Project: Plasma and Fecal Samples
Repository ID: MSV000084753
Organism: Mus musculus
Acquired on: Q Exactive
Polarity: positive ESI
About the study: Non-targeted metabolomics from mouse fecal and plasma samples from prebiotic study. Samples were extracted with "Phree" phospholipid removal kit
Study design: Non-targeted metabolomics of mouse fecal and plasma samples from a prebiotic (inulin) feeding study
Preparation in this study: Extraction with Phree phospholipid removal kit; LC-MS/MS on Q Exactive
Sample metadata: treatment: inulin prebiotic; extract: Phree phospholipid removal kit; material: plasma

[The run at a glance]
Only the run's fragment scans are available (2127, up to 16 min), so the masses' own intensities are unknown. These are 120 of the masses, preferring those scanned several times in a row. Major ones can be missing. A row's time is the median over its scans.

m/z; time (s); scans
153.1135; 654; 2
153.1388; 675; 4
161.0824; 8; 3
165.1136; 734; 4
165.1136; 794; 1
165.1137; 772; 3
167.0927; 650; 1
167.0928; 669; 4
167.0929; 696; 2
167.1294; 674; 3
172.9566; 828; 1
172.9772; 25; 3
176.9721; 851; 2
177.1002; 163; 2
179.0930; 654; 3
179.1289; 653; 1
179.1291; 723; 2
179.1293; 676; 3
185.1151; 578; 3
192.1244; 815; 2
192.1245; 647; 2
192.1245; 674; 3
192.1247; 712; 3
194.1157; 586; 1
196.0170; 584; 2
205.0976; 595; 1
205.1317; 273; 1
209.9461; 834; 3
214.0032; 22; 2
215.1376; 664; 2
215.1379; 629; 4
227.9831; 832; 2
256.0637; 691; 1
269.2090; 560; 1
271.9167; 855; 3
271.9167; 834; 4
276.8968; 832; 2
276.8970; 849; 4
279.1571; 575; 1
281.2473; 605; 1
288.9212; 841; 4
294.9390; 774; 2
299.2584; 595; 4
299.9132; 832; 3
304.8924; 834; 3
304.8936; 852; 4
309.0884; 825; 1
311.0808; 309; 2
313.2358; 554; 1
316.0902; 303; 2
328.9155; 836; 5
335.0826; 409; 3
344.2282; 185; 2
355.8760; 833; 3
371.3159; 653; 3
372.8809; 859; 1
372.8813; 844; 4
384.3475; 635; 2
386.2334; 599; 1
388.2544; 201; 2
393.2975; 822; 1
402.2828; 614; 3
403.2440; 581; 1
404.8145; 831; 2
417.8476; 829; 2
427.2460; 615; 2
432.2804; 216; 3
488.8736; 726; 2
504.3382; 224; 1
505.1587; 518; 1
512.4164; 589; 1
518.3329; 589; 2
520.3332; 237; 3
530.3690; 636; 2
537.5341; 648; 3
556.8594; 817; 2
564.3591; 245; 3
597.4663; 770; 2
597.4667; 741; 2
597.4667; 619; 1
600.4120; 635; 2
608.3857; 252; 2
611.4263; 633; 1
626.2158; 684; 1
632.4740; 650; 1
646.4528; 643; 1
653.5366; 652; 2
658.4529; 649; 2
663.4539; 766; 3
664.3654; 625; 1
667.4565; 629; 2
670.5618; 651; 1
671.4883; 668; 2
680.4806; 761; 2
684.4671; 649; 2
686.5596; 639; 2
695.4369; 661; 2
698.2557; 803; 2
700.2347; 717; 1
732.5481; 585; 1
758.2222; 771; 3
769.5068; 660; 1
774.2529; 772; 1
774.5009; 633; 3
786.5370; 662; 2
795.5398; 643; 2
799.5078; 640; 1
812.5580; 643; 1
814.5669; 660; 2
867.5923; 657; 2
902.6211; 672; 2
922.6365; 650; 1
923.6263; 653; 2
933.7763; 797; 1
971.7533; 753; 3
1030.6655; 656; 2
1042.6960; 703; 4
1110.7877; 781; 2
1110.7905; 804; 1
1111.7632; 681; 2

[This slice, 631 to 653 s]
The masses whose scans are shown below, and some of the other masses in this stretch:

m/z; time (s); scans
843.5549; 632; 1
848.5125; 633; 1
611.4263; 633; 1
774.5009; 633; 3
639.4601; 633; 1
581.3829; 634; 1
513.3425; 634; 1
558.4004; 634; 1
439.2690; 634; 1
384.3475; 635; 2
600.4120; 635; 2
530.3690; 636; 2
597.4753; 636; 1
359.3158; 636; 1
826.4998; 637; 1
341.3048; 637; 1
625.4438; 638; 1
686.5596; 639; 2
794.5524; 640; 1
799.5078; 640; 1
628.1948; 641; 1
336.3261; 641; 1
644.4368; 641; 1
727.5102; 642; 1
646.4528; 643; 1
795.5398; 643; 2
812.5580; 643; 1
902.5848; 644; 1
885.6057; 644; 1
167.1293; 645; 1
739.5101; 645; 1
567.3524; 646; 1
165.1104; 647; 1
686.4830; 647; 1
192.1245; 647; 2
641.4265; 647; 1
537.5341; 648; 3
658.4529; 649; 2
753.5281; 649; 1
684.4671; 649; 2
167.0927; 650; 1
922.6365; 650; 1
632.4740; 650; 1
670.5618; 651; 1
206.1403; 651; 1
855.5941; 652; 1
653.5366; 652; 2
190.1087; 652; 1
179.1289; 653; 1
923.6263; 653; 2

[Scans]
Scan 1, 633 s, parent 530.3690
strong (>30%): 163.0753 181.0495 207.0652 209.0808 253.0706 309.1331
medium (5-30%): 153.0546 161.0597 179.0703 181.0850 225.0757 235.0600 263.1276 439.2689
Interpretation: Ion C28H52NO8+, likely [M+NH4]+ of C28H48O8; structure open. (p = 0.88).
Assigned peaks:
m/z 153.0546 C8H9O3+
m/z 161.0597 C10H9O2+
m/z 163.0753 C10H11O2+
m/z 179.0703 C10H11O3+
m/z 181.0495 C9H9O4+
m/z 207.0652 C11H11O4+
m/z 209.0808 C11H13O4+
m/z 225.0757 C11H13O5+
m/z 235.0600 C12H11O5+
m/z 253.0706 C12H13O6+

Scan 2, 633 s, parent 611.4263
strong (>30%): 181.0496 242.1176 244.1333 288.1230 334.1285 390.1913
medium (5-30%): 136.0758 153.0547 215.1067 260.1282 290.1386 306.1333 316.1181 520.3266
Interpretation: Unknown.

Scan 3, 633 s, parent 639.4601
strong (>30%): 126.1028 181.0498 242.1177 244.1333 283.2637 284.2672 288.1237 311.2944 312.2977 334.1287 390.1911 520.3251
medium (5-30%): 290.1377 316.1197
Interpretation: No annotation.

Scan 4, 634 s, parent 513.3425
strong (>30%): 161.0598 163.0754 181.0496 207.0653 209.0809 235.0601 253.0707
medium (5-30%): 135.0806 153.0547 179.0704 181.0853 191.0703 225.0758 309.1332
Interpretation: Elutes with scan 1, and together they fit one molecule, C28H48O8, as [M+NH4]+ there and [M+H]+ here. That would make the ion C28H49O8+.
Assigned peaks:
m/z 135.0806 C9H11O+
m/z 153.0547 C8H9O3+
m/z 161.0598 C10H9O2+
m/z 163.0754 C10H11O2+
m/z 179.0704 C10H11O3+
m/z 181.0496 C9H9O4+
m/z 191.0703 C11H11O3+
m/z 207.0653 C11H11O4+
m/z 209.0809 C11H13O4+
m/z 225.0758 C11H13O5+
m/z 235.0601 C12H11O5+
m/z 253.0707 C12H13O6+

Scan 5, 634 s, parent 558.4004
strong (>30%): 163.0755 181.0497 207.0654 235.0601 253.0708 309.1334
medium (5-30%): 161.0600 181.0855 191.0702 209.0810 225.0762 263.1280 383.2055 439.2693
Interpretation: [M+NH4]+ of C30H52O8; a weak lead is tetrapentyl cyclohexane-1,2,4,5-tetracarboxylate, CCCCCOC(=O)C1CC(C(=O)OCCCCC)C(C(=O)OCCCCC)CC1C(=O)OCCCCC or something close to it. (p = 0.51).
Assigned peaks:
m/z 161.0600 C10H9O2+
m/z 163.0755 C10H11O2+
m/z 181.0497 C9H9O4+
m/z 181.0855 C10H13O3+
m/z 191.0702 C11H11O3+
m/z 207.0654 C11H11O4+
m/z 209.0810 C11H13O4+
m/z 225.0762 C11H13O5+
m/z 235.0601 C12H11O5+
m/z 253.0708 C12H13O6+
m/z 263.1280 C15H19O4+

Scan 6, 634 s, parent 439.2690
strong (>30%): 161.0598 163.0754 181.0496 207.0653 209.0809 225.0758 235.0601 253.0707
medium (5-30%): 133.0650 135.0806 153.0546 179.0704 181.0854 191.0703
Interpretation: Unknown.

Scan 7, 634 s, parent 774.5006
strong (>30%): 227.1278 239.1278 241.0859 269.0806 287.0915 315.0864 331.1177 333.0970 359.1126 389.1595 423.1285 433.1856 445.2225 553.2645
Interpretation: Not annotated.

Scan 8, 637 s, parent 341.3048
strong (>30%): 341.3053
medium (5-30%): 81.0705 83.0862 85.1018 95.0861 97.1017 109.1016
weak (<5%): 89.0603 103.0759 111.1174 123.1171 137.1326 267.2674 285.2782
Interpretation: A weak lead: MG 18:0, C21H42O4, [M+H-H2O]+. (p = 0.52).
Assigned peaks:
m/z 81.0705 C6H9+
m/z 83.0862 C6H11+
m/z 85.1018 C6H13+
m/z 95.0861 C7H11+
m/z 97.1017 C7H13+
m/z 103.0759 C5H11O2+
m/z 109.1016 C8H13+
m/z 111.1174 C8H15+
m/z 123.1171 C9H15+
m/z 137.1326 C10H17+
m/z 341.3053 C21H41O3+ (precursor)

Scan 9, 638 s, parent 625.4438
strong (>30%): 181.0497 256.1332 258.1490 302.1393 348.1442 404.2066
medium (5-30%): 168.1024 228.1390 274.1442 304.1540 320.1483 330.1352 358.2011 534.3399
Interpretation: Unassigned.

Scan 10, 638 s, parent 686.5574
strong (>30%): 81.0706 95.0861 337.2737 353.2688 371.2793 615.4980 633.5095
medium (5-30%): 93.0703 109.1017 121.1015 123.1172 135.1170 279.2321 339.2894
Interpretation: Tentative composition C39H76NO8+.
Assigned peaks:
m/z 81.0706 C6H9+
m/z 93.0703 C7H9+
m/z 95.0861 C7H11+
m/z 109.1017 C8H13+
m/z 121.1015 C9H13+
m/z 123.1172 C9H15+
m/z 135.1170 C10H15+
m/z 279.2321 C18H31O2+
m/z 353.2688 C21H37O4+
m/z 371.2793 C21H39O5+
m/z 633.5095 C39H69O6+ (loss of 2 H2O + NH3)

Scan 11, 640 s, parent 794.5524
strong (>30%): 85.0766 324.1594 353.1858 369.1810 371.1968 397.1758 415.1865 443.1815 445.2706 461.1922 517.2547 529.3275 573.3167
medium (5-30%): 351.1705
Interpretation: Unassigned.

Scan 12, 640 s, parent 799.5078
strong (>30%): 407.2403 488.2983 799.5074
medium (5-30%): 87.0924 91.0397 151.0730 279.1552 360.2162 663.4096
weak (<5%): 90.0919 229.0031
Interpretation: Not annotated.

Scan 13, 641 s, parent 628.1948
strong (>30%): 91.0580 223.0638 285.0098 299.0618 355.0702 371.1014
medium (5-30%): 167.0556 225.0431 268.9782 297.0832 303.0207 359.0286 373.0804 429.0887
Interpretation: Reads as siloxane background ion. (p = 0.95)

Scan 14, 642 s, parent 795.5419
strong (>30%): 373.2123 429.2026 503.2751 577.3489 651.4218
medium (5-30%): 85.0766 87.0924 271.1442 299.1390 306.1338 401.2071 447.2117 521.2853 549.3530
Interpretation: Not annotated.

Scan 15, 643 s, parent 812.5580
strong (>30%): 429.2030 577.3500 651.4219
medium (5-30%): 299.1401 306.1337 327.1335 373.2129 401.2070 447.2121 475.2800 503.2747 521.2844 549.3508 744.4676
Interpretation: No confident match or formula.

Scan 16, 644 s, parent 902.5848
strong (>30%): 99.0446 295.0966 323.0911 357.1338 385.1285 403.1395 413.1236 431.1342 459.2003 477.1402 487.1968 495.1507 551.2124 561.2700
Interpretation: Unassigned.

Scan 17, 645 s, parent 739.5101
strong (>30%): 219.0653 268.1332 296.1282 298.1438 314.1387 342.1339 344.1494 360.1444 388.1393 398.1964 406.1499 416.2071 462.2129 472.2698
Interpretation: Not annotated.

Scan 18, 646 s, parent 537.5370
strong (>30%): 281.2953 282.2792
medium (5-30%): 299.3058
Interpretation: Likely N-[2-(hexadecanoylamino)ethyl]hexadecanamide, CCCCCCCCCCCCCCCC(=O)NCCNC(=O)CCCCCCCCCCCCCCC or a close isomer (C34H68N2O2, [M+H]+). (p = 0.73).
Assigned peaks:
m/z 281.2953 C18H37N2+
m/z 282.2792 C18H36NO+
m/z 299.3058 C18H39N2O+

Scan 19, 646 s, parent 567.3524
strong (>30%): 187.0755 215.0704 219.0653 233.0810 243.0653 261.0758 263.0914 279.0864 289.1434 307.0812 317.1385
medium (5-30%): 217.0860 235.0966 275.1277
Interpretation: Unassigned.

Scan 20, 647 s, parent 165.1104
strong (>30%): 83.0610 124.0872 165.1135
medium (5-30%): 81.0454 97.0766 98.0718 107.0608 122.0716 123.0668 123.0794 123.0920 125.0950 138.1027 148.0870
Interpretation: No confident match or formula.

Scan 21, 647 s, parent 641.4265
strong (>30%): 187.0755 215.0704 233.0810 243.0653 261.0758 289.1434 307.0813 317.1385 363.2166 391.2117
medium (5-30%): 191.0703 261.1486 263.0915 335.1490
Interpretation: No annotation.

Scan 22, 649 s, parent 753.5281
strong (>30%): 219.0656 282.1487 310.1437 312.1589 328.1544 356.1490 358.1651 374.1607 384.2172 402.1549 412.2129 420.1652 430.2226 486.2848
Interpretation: No annotation.

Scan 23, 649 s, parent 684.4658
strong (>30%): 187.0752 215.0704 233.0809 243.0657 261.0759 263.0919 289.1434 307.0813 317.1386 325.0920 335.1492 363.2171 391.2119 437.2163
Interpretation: No annotation.

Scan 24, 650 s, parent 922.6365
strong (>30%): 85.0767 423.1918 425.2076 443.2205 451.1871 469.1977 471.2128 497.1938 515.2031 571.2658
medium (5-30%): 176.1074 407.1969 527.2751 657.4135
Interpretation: Unknown.

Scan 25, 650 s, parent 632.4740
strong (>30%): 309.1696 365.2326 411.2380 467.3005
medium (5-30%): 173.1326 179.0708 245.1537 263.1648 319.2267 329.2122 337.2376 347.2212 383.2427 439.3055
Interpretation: Tentative composition C34H66NO9+. The call may need more than this one scan. Much of the strong signal is not assigned to this ion.

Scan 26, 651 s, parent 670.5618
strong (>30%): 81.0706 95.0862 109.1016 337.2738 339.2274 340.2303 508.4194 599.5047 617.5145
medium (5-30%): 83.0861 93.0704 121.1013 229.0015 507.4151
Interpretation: Ion C39H76NO7+, likely [M+NH4]+ of C39H72O7; structure open. (p = 0.93).
Assigned peaks:
m/z 81.0706 C6H9+
m/z 83.0861 C6H11+
m/z 93.0704 C7H9+
m/z 95.0862 C7H11+
m/z 109.1016 C8H13+
m/z 121.1013 C9H13+
m/z 337.2738 C21H37O3+
m/z 599.5047 C39H67O4+
m/z 617.5145 C39H69O5+ (loss of 2 H2O + NH3)

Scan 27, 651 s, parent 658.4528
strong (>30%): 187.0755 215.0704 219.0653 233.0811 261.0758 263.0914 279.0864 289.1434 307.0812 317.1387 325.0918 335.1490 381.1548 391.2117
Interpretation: Unknown.

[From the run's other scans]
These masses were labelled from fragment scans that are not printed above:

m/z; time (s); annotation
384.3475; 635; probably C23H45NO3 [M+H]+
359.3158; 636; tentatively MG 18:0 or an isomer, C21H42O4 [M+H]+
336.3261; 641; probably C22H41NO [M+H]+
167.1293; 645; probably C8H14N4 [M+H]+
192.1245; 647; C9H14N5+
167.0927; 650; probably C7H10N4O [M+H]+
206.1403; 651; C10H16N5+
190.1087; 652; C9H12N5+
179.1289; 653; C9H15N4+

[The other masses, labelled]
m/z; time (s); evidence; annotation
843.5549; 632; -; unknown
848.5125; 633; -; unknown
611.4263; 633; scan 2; unknown
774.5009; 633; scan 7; unknown
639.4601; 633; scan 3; unknown
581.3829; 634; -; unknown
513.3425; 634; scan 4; probably C28H48O8 [M+H]+
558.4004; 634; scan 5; tentatively tetrapentyl cyclohexane-1,2,4,5-tetracarboxylate or an isomer, C30H52O8 [M+NH4]+, usually a lab contaminant
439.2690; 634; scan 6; unknown
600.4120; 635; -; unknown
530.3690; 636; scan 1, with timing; probably [M+NH4]+ of the molecule that gives 513.3425 (C28H48O8)
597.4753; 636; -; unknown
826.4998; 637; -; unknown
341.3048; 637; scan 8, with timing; probably [M+H-H2O]+ of the molecule that gives 359.3158 (tentatively MG 18:0 or an isomer)
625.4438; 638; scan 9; unknown
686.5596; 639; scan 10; tentatively C39H76NO8+
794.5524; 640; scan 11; unknown
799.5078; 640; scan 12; unknown
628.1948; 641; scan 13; probably a siloxane background ion
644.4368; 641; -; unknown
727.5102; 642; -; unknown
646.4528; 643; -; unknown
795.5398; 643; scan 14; unknown
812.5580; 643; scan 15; unknown
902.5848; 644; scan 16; unknown
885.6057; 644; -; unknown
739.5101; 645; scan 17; unknown
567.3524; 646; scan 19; unknown
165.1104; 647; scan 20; unknown
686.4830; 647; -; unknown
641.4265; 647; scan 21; unknown
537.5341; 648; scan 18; likely N-[2-(hexadecanoylamino)ethyl]hexadecanamide or an isomer, C34H68N2O2 [M+H]+, usually a lab contaminant
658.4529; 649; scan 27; unknown
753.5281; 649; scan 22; unknown
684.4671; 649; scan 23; unknown
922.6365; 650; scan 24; unknown
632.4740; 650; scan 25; tentatively C34H66NO9+ (the spectrum may be mixed)
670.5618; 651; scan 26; probably C39H72O7 [M+NH4]+
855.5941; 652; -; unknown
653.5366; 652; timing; probably [M+H]+ of the molecule that gives 670.5618 (C39H72O7)
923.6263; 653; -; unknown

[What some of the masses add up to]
- At 634 s, 2 masses probably come from one molecule, C28H48O8: 513.3425 [M+H]+ and 530.3690 [M+NH4]+.
- At 636 s, 2 masses probably come from one molecule, tentatively MG 18:0 or an isomer (C21H42O4): 359.3158 [M+H]+ and 341.3048 [M+H-H2O]+.
- At 651 s, 2 masses probably come from one molecule, C39H72O7: 670.5618 [M+NH4]+ and 653.5366 [M+H]+.